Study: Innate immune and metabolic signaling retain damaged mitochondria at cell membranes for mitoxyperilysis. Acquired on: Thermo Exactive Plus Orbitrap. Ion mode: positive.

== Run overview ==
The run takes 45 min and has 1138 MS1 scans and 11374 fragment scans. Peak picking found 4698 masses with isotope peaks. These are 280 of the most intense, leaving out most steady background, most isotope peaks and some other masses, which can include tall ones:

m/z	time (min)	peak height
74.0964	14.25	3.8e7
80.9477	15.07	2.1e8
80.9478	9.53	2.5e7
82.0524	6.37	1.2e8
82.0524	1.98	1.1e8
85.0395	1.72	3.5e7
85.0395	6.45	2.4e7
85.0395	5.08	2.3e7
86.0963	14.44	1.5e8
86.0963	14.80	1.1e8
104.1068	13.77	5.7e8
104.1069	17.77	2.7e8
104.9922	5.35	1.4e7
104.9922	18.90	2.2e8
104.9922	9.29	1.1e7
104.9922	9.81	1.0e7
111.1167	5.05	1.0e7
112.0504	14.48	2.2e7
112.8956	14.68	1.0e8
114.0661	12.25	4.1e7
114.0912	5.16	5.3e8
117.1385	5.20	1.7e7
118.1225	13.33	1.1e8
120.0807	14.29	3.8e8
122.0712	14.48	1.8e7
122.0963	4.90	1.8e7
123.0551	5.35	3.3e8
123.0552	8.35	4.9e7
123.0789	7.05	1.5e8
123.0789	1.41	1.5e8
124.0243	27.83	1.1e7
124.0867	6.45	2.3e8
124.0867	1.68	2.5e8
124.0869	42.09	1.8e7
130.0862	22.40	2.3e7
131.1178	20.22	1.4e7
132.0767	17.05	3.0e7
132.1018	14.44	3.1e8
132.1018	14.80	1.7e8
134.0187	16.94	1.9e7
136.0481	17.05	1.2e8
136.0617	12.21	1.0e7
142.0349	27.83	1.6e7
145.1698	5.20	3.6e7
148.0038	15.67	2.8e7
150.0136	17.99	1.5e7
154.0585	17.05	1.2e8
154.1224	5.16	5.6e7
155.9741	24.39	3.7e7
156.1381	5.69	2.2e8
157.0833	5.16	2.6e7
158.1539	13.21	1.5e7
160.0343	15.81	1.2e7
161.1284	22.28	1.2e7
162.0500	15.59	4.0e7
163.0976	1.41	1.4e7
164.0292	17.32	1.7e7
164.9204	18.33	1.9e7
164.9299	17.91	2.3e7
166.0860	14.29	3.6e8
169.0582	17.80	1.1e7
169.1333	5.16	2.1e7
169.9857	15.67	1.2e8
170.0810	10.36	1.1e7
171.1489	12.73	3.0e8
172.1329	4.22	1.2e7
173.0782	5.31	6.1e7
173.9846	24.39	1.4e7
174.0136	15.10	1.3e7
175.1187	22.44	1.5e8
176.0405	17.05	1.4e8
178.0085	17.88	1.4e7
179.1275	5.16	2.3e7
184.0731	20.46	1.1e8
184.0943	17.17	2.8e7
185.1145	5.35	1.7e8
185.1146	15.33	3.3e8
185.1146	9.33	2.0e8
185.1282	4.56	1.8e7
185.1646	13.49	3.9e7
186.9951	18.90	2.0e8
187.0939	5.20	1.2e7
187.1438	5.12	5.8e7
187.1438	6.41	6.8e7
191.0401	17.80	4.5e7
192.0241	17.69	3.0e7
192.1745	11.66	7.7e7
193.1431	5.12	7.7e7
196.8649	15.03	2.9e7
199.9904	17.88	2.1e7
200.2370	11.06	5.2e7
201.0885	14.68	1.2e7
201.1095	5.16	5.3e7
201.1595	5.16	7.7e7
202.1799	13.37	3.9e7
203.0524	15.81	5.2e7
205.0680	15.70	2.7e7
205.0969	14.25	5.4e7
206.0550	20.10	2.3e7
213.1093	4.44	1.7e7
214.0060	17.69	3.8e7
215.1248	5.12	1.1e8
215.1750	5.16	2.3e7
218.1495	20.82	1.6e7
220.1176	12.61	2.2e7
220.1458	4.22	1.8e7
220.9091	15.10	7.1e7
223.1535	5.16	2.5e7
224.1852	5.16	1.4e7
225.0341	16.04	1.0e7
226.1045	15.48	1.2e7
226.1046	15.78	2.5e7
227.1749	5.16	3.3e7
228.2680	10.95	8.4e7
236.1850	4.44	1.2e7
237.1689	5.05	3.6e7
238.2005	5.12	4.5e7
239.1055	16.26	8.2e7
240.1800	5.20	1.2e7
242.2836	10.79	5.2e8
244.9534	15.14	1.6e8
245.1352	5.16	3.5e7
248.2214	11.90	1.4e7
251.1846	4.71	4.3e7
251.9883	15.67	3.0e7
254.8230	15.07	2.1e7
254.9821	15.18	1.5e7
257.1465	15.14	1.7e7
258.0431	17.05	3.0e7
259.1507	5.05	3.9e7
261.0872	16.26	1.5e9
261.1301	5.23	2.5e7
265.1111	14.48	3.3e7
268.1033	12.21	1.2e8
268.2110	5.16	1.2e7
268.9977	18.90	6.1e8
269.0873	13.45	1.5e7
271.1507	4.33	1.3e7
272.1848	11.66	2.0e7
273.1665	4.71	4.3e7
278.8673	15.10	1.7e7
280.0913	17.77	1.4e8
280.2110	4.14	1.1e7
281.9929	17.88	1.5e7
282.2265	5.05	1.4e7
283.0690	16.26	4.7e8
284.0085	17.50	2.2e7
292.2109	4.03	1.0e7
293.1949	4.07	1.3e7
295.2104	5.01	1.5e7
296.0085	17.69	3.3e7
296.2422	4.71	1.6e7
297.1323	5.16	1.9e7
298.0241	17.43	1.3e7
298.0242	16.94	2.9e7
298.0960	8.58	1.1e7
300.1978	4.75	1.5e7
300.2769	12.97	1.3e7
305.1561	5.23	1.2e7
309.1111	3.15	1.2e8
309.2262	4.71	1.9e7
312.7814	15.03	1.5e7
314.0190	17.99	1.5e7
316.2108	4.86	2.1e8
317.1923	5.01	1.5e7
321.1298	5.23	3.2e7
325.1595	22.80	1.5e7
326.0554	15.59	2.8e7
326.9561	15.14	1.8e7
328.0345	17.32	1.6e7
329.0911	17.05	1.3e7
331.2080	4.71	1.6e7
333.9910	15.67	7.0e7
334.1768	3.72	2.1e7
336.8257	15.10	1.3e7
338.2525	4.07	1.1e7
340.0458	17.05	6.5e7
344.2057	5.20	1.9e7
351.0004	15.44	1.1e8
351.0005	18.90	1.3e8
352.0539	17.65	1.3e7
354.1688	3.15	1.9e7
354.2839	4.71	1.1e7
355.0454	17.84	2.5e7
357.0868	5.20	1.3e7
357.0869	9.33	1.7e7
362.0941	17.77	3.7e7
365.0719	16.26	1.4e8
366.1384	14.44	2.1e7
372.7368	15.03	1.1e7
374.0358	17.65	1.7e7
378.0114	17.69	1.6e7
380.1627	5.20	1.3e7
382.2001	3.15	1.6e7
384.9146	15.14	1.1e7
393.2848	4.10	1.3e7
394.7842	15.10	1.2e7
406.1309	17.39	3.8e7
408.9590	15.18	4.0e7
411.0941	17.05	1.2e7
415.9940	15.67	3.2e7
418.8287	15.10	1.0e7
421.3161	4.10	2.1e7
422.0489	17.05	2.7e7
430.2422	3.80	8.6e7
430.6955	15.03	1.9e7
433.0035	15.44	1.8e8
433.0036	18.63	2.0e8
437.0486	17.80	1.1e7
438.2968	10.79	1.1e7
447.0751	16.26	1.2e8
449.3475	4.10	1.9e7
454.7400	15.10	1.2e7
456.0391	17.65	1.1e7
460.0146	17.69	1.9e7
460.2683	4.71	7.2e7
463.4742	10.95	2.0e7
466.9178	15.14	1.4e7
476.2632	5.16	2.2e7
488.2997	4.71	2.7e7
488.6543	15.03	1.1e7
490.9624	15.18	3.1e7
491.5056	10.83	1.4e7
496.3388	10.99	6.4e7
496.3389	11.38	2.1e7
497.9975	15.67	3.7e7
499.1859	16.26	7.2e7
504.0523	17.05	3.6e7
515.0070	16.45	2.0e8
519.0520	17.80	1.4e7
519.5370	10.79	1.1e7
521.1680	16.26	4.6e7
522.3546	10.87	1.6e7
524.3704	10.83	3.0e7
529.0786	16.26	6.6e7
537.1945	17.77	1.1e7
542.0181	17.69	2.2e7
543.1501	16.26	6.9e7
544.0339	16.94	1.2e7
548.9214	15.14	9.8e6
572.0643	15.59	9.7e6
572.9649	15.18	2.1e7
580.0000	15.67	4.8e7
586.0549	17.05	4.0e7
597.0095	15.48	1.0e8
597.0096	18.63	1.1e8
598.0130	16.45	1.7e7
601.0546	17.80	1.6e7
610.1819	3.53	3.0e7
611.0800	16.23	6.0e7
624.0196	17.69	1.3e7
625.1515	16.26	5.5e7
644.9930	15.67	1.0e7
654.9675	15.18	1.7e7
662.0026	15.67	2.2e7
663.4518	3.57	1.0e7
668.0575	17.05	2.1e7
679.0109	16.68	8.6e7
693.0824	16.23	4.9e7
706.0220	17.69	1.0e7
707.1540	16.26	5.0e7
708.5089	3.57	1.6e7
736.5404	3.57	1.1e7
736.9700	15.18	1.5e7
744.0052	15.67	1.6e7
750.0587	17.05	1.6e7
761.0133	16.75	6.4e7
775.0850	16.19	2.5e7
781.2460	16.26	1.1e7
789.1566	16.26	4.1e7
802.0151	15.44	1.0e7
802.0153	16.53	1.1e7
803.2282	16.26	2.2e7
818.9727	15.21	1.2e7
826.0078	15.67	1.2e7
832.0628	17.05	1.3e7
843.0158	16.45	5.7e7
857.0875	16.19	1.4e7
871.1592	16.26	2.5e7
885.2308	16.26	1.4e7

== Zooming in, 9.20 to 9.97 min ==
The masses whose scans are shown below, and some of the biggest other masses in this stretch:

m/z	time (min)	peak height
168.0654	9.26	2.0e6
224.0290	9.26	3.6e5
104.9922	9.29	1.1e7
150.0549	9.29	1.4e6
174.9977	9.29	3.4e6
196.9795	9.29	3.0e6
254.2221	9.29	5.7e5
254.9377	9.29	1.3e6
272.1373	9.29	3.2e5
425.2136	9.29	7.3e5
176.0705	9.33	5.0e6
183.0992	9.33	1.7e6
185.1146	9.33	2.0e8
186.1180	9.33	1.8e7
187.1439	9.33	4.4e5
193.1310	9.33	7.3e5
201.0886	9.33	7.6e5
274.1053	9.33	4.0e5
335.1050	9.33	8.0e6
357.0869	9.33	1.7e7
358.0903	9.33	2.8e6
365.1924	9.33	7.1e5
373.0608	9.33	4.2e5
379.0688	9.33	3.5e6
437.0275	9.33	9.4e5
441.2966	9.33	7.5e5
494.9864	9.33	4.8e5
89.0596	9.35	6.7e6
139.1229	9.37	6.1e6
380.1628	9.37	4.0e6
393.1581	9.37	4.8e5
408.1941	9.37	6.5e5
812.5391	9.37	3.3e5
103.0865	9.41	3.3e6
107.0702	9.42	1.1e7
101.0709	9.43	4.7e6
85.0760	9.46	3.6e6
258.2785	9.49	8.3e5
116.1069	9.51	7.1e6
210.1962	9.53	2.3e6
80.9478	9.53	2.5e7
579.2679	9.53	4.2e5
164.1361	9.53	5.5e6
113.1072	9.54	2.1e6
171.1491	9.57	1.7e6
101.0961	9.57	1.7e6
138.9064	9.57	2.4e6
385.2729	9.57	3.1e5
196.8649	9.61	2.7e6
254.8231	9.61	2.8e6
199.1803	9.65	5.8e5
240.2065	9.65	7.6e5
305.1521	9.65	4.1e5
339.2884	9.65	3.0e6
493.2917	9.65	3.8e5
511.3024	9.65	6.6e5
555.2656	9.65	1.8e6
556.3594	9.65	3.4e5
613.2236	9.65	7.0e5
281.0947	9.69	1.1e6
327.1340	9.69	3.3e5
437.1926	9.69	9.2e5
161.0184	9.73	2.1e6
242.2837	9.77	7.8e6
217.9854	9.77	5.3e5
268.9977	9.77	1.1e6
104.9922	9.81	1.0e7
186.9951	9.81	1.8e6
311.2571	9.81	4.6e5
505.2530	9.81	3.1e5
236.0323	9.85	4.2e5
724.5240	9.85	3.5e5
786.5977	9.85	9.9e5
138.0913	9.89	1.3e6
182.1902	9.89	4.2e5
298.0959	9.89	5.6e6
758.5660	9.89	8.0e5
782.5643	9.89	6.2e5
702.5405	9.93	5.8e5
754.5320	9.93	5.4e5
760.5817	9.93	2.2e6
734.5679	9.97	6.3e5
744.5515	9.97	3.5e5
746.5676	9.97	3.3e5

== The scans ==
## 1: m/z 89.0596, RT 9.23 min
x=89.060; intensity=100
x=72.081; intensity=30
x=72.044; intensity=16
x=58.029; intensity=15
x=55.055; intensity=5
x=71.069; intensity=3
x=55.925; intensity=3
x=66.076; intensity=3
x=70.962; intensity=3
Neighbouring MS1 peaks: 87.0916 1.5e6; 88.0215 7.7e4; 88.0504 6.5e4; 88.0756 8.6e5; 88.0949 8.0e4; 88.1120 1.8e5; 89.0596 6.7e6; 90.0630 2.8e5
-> Ion formula probably C4H9O2+. May be an in-source fragment.

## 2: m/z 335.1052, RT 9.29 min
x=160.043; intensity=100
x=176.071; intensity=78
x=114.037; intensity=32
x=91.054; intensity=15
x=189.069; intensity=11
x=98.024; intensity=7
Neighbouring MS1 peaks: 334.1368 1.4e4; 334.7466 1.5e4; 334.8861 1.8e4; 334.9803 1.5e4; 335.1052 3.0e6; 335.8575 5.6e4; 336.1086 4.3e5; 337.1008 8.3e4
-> [M+H]+ of Penicillin G (C16H18N2O4S); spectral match. CC1(C)SC2C(NC(=O)Cc3ccccc3)C(=O)N2C1C(=O)O

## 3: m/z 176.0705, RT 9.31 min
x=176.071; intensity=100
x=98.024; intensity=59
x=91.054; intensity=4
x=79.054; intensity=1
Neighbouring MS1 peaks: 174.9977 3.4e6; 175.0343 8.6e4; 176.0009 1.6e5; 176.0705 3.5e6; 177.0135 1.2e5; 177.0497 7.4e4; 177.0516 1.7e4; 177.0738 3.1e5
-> Comes out with scan 2, whose fragments include this mass, so it may be a piece formed before the scan. From this scan alone: Ion formula C10H10NO2+; adduct and structure open. May be an in-source fragment.

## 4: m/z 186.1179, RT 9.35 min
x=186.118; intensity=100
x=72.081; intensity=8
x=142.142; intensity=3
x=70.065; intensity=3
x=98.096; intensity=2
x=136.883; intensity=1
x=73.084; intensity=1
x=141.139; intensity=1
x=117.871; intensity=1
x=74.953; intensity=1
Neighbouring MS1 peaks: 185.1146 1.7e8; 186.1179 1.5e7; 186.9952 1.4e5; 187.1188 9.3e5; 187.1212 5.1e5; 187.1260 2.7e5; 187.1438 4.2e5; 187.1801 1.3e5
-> Small ions: 141.139 C8H17N2+. No formula scored well. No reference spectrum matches.

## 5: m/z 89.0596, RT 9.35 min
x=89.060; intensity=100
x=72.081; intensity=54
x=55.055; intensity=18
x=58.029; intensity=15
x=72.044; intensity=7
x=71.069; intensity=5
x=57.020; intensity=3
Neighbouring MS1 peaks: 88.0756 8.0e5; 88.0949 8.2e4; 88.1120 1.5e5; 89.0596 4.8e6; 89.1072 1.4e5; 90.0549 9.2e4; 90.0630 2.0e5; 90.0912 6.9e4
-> Ion formula probably C4H9O2+. May be an in-source fragment.

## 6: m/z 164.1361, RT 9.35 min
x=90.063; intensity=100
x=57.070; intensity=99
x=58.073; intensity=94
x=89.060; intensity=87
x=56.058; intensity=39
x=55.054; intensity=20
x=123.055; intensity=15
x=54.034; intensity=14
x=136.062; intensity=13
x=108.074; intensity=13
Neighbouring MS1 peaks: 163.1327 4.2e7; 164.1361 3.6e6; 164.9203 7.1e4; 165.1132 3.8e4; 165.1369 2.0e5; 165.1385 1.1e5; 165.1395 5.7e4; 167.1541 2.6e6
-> Precursor loses C4H8 to 108.074. No formula scored well. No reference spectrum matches.

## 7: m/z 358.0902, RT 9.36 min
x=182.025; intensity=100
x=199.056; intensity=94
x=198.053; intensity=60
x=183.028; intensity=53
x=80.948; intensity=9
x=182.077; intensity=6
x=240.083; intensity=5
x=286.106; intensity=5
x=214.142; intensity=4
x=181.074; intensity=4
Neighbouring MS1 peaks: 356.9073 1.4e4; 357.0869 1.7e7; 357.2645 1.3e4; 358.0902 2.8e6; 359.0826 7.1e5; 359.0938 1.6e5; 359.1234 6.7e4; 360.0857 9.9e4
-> [M+Na]+ of C16H18N2O4S; probably Penicillin G, CC1(C)SC2C(NC(=O)Cc3ccccc3)C(=O)N2C1C(=O)O or a near isomer. Likely class: Peptidomimetics. The selected precursor is its M+1 isotope peak.

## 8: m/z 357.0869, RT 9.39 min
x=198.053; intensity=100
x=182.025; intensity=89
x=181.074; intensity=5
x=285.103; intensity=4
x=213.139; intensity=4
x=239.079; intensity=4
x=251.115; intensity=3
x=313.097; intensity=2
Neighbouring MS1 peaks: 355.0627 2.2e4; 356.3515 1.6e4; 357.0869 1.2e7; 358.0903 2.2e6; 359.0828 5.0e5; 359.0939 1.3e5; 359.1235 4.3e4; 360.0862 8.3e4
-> Comes out with scan 2, and the two masses fit one molecule, C16H18N2O4S, as [M+H]+ there and [M+Na]+ here. [M+Na]+ of C16H18N2O4S; probably Penicillin G, CC1(C)SC2C(NC(=O)Cc3ccccc3)C(=O)N2C1C(=O)O or a near isomer. Likely class: Peptidomimetics.

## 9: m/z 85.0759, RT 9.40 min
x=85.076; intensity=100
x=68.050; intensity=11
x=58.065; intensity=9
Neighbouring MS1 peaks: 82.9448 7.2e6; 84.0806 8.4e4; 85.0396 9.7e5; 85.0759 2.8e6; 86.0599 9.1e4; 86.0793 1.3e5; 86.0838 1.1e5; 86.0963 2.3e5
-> Precursor loses NH3 to 68.050, HCN to 58.065. Ion C4H9N2+, likely [M+H]+ of C4H8N2; structure open.
Candidates for C4H8N2 [M+H]+, with the chance of each:
4-aminobutanenitrile, N#CCCCN 6%
2-methylpropane-1,3-diimine, CC(C=N)C=N 4%
none of these 90%

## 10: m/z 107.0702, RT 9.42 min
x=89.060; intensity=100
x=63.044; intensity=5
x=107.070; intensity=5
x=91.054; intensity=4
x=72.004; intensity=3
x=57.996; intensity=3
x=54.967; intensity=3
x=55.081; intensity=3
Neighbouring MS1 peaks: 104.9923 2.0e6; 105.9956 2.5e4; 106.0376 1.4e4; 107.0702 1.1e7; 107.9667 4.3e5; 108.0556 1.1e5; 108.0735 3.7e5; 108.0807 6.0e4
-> Precursor loses H2O to 89.060. Tentatively Diethylene glycol, OCCOCCO or a related isomer (C4H10O3, [M+H]+). Likely class: Organooxygen compounds.
Candidates for C4H10O3 [M+H]+, with the chance of each:
Diethylene glycol, OCCOCCO 47%
none of these 53%

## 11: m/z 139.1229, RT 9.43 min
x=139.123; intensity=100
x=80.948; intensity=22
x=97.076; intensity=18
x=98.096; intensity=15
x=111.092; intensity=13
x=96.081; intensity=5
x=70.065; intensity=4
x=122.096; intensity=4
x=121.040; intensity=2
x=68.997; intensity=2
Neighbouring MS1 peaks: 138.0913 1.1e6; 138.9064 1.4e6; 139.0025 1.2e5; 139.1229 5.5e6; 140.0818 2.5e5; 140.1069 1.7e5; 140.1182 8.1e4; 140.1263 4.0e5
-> Precursor loses NH3 to 122.096, C2H4 to 111.092, C3H6 to 97.076. Ion formula C8H15N2+; adduct and structure open.

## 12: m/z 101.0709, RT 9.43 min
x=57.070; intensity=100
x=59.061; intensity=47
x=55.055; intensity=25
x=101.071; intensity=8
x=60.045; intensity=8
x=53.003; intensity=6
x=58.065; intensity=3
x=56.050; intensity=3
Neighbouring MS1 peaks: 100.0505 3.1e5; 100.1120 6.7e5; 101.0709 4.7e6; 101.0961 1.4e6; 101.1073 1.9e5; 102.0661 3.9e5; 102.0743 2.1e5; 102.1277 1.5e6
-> Precursor loses C2H2O to 59.061. Ion C4H9N2O+, likely [M+H]+ of C4H8N2O; structure open.

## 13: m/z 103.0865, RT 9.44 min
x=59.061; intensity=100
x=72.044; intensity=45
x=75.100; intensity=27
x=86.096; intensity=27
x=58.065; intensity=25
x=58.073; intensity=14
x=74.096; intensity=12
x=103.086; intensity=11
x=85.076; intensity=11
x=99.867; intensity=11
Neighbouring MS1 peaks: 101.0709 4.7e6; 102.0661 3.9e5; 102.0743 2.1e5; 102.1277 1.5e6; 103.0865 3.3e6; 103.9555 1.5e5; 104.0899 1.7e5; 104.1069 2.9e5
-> Ion formula C4H11N2O+; adduct and structure open.

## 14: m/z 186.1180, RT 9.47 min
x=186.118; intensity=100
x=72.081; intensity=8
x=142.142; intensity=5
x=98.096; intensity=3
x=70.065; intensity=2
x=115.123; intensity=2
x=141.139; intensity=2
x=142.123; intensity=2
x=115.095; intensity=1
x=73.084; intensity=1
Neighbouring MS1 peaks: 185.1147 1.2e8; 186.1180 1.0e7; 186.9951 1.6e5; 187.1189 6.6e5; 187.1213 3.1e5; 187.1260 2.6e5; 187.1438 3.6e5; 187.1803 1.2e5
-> Small ions: 141.139 C8H17N2+, 115.123 C6H15N2+. No formula scored well. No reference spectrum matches.

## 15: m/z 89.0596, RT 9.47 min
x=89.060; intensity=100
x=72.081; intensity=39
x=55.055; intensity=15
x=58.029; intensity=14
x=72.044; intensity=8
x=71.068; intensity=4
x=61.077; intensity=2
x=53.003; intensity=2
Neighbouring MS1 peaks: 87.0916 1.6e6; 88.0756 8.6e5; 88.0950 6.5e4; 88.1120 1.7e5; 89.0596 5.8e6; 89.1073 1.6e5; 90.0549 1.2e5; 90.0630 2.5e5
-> Ion formula probably C4H9O2+. May be an in-source fragment.

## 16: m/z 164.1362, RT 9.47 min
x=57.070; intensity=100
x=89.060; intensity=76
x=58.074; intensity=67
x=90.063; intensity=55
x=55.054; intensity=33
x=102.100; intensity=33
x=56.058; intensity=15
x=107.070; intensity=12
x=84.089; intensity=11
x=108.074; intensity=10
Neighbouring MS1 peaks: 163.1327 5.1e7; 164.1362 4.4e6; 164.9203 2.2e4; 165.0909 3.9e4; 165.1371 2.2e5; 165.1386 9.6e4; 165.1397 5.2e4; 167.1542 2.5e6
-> Precursor loses C4H8 to 108.074. No formula scored well. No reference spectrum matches.

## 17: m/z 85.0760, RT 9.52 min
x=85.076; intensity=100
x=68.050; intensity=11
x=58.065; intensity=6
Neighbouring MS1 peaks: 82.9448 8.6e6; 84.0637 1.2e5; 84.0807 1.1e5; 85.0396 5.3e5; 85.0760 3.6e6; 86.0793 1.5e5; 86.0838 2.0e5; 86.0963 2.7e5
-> Precursor loses NH3 to 68.050, HCN to 58.065. Ion C4H9N2+, likely [M+H]+ of C4H8N2; structure open.
Candidates for C4H8N2 [M+H]+, with the chance of each:
4-aminobutanenitrile, N#CCCCN 12%
3,4-dihydro-2H-pyrrol-5-amine, NC1=NCCC1 4%
none of these 84%

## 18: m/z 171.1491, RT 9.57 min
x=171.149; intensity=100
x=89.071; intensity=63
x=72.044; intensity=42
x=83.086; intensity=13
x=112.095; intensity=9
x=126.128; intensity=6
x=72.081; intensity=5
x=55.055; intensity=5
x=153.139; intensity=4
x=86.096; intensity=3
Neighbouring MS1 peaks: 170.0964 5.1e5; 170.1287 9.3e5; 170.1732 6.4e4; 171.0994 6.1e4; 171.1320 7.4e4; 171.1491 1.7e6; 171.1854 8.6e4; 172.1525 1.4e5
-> Ion C9H19N2O+, likely [M+H]+ of C9H18N2O; structure open.
Candidates for C9H18N2O [M+H]+, with the chance of each:
3-Cyclohexyl-1,1-dimethylurea, CN(C)C(=O)NC1CCCCC1 28%
none of these 72%

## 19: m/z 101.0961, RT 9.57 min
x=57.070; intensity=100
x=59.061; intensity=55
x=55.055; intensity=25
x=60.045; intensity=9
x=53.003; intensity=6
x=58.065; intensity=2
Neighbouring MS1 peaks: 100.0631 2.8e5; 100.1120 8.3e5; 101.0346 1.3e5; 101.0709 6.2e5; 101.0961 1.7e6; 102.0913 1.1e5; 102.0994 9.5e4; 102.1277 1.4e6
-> Precursor loses C2H6O to 55.055. Ion C6H13O+, likely [M+H]+ of C6H12O; structure open. Likely class: Organooxygen compounds.
Candidates, with the chance of each:
n-Butyl vinyl ether, C=COCCCC as [M+H]+ 9%
2-Butoxyethanol, CCCCOCCO as [M+H-H2O]+ 4%
1-ethenoxy-2-methylpropane, C=COCC(C)C as [M+H]+ 4%
3-methylpentanal, CCC(C)CC=O as [M+H]+ 3%
3,3-Dimethylbutyraldehyde, CC(C)(C)CC=O as [M+H]+ 3%
none of these 77%

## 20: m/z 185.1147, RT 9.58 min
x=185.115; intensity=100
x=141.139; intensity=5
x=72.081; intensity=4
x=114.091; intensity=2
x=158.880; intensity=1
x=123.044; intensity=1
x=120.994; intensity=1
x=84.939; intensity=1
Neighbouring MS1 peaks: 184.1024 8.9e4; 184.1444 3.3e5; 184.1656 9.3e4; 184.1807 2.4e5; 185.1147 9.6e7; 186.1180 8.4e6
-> Small ions: 114.091 C6H12NO+. No formula scored well. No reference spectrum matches.

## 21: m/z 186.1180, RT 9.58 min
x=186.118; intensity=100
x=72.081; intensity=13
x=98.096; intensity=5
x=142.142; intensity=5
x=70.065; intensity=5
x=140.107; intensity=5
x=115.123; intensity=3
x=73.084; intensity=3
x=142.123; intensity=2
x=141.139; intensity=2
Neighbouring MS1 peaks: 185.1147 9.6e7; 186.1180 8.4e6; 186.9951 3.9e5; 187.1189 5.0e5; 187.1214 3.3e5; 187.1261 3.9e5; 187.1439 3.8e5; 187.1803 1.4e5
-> Small ions: 141.139 C8H17N2+, 115.123 C6H15N2+. No formula scored well. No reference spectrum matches.

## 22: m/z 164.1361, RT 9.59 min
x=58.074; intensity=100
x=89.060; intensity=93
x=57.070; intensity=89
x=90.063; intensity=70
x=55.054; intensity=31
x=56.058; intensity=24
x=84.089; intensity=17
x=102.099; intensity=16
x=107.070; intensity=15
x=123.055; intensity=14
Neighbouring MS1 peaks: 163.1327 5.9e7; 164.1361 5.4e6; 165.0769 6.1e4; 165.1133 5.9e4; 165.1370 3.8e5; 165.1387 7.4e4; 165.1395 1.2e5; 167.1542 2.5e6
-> No formula scored well. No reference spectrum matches.

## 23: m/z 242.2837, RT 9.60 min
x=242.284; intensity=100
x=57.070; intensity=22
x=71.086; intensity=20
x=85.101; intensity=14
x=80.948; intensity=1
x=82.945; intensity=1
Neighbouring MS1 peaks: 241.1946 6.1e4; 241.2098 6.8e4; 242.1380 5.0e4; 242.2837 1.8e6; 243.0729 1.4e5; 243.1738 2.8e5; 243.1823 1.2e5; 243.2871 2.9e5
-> Ion formula C16H36N+; adduct and structure open.

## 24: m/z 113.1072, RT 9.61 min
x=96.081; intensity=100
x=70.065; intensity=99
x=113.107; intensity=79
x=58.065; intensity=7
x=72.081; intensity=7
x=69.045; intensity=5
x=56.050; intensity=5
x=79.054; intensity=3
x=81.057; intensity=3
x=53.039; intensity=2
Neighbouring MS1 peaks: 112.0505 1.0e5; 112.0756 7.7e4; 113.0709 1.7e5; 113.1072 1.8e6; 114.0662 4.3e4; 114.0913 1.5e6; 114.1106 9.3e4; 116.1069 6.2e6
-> Ion formula C6H13N2+; adduct and structure open.

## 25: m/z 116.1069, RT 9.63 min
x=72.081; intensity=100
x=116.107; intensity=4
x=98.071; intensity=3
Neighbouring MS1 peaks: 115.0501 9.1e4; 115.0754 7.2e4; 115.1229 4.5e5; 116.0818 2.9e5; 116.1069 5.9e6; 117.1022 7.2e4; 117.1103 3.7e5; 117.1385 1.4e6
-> Ion formula C6H14NO+; adduct and structure open.

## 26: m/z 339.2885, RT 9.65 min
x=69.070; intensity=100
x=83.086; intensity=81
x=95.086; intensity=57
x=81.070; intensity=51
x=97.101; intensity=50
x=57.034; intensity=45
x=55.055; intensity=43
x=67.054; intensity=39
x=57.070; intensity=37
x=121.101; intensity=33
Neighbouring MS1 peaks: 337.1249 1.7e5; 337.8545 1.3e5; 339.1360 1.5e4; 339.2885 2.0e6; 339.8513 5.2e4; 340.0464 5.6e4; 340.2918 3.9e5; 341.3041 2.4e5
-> Ion formula C21H39O3+; adduct and structure open. Likely class: Glycerolipids.

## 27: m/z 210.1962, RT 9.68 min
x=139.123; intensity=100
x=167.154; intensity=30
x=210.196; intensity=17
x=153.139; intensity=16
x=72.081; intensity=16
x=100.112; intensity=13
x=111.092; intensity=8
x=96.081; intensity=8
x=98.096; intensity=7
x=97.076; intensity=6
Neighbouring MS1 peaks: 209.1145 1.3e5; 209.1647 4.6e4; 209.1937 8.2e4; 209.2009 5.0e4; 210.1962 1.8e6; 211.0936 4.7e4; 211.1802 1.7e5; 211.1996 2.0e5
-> Ion formula C12H24N3+; adduct and structure open.

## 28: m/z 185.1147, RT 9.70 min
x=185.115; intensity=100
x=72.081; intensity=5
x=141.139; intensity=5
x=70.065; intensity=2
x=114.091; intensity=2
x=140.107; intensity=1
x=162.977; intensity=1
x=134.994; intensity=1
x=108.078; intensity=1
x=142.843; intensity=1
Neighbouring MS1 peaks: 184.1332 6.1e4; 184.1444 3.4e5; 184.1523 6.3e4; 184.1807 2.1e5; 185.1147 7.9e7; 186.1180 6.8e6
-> Small ions: 140.107 C8H14NO+, 114.091 C6H12NO+. No formula scored well. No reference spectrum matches.

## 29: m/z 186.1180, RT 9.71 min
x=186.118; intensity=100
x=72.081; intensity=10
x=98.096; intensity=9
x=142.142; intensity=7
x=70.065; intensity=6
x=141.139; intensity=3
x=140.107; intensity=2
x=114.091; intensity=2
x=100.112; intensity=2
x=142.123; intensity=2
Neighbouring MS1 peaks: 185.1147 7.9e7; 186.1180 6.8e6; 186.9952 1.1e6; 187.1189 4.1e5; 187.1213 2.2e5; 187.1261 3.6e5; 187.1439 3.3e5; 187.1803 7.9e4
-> Small ions: 141.139 C8H17N2+. No formula scored well. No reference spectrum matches.

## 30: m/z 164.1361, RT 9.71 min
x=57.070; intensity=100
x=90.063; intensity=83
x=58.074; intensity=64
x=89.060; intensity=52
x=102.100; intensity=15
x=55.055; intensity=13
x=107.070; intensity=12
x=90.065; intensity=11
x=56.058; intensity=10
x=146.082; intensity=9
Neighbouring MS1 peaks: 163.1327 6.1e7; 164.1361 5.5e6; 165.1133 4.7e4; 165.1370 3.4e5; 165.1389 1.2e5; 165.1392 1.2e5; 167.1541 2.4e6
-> No formula scored well. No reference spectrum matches.

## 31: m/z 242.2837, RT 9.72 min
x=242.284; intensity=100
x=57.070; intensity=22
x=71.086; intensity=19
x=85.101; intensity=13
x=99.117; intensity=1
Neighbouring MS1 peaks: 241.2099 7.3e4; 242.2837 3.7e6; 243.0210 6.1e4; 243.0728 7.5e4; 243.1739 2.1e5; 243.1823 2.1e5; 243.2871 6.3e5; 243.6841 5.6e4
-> Ion formula C16H36N+; adduct and structure open. Likely class: Organonitrogen compounds.

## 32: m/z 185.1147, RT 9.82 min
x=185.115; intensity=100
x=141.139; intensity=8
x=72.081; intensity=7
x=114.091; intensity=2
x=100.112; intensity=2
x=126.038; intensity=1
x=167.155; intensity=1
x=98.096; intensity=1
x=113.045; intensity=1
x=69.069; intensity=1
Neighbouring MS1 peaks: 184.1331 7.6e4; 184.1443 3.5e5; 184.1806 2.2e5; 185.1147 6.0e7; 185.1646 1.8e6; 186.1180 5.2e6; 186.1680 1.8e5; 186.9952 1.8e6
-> Small ions: 114.091 C6H12NO+. No formula scored well. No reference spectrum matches.

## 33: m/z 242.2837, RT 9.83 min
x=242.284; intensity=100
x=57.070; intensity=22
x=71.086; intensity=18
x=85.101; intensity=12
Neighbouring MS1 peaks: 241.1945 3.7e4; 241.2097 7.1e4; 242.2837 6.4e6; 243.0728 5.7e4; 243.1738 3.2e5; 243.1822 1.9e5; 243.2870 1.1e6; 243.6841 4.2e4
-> Ion formula C16H36N+; adduct and structure open. Likely class: Organonitrogen compounds.

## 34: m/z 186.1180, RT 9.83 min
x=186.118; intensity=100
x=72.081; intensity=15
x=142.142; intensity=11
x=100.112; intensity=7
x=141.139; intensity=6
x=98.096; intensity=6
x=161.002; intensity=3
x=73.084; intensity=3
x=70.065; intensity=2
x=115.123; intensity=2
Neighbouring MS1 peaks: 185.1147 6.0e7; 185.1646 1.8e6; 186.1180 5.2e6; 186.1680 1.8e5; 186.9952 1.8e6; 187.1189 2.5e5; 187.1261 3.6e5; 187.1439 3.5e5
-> Small ions: 141.139 C8H17N2+, 115.123 C6H15N2+. No formula scored well. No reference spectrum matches.

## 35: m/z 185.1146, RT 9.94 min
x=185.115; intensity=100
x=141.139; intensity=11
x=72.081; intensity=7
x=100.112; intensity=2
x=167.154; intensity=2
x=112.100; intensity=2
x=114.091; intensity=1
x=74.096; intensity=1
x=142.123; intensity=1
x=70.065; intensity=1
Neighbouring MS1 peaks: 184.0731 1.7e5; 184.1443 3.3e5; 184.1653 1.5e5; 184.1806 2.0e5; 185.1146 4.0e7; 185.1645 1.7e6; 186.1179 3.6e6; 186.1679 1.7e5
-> Small ions: 114.091 C6H12NO+, 74.096 C4H12N+. No formula scored well. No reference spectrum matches.

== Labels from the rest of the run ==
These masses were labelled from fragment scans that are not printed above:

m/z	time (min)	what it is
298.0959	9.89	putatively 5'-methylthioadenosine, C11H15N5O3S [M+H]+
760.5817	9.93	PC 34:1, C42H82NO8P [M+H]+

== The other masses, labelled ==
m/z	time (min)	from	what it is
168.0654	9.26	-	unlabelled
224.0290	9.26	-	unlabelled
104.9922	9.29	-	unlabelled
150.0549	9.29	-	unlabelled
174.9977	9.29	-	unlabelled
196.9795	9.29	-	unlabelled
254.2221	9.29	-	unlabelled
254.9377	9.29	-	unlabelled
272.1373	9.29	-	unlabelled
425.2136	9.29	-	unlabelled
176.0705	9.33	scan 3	C10H10NO2+
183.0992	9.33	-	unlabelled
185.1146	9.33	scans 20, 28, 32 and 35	unlabelled
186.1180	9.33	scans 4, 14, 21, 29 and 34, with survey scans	probably an isotope peak of 185.1146
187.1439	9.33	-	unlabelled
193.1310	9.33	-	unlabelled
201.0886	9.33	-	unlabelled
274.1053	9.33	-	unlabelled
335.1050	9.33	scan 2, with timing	probably [M+H]+ of the molecule that gives 357.0869 (likely Penicillin G or an isomer)
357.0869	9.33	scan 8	likely Penicillin G or an isomer, C16H18N2O4S [M+Na]+
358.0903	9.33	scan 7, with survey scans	probably an isotope peak of 357.0869
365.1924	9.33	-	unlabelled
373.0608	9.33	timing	probably [M+K]+ of the molecule that gives 357.0869 (likely Penicillin G or an isomer)
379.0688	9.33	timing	probably [M+2Na-H]+ of the molecule that gives 357.0869 (likely Penicillin G or an isomer)
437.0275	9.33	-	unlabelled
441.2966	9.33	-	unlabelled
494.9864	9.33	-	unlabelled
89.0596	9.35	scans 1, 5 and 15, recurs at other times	tentatively C4H9O2+ (perhaps background, or a peak's tail)
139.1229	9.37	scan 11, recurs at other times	C8H15N2+ (perhaps background, or a peak's tail)
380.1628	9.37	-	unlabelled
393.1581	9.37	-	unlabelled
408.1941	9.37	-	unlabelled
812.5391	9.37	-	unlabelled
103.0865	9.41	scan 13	C4H11N2O+
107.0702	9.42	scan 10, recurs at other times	tentatively Diethylene glycol or an isomer, C4H10O3 [M+H]+, usually a lab contaminant (perhaps background, or a peak's tail)
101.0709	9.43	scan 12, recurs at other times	probably C4H8N2O [M+H]+ (perhaps background, or a peak's tail)
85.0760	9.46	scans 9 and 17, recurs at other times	probably C4H8N2 [M+H]+ (perhaps background, or a peak's tail)
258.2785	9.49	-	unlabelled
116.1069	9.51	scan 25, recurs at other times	C6H14NO+ (perhaps background, or a peak's tail)
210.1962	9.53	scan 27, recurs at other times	C12H24N3+ (perhaps background, or a peak's tail)
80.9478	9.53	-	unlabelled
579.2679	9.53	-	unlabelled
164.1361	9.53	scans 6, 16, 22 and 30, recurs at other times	unlabelled (perhaps background, or a peak's tail)
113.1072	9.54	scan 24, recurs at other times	C6H13N2+ (perhaps background, or a peak's tail)
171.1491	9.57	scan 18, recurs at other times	probably C9H18N2O [M+H]+ (perhaps background, or a peak's tail)
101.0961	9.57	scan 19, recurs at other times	probably C6H12O [M+H]+ (perhaps background, or a peak's tail)
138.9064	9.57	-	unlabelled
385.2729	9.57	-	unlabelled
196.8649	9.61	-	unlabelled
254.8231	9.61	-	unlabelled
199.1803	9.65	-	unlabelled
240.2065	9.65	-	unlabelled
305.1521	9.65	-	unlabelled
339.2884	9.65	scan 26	C21H39O3+
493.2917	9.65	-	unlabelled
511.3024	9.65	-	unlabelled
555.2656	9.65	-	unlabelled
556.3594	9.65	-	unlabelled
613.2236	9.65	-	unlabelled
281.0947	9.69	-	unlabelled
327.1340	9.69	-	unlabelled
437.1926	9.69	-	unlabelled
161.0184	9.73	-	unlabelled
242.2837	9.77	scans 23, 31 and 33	C16H36N+
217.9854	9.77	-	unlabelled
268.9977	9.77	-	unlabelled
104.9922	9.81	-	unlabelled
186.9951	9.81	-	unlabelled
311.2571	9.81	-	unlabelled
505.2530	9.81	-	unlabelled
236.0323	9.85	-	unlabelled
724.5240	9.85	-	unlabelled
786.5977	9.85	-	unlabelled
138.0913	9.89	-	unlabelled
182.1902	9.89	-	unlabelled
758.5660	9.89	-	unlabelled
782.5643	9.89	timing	probably [M+Na]+ of the molecule that gives 760.5817 (PC 34:1)
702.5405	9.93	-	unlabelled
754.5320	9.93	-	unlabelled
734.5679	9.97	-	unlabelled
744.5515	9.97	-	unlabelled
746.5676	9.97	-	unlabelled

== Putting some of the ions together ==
- At 9.33 min, 4 masses probably come from one molecule, likely Penicillin G or an isomer (C16H18N2O4S): 357.0869 [M+Na]+, 335.1050 [M+H]+, 373.0608 [M+K]+ and 379.0688 [M+2Na-H]+.
- At 9.93 min, 2 masses probably come from one molecule, PC 34:1 (C42H82NO8P): 760.5817 [M+H]+ and 782.5643 [M+Na]+.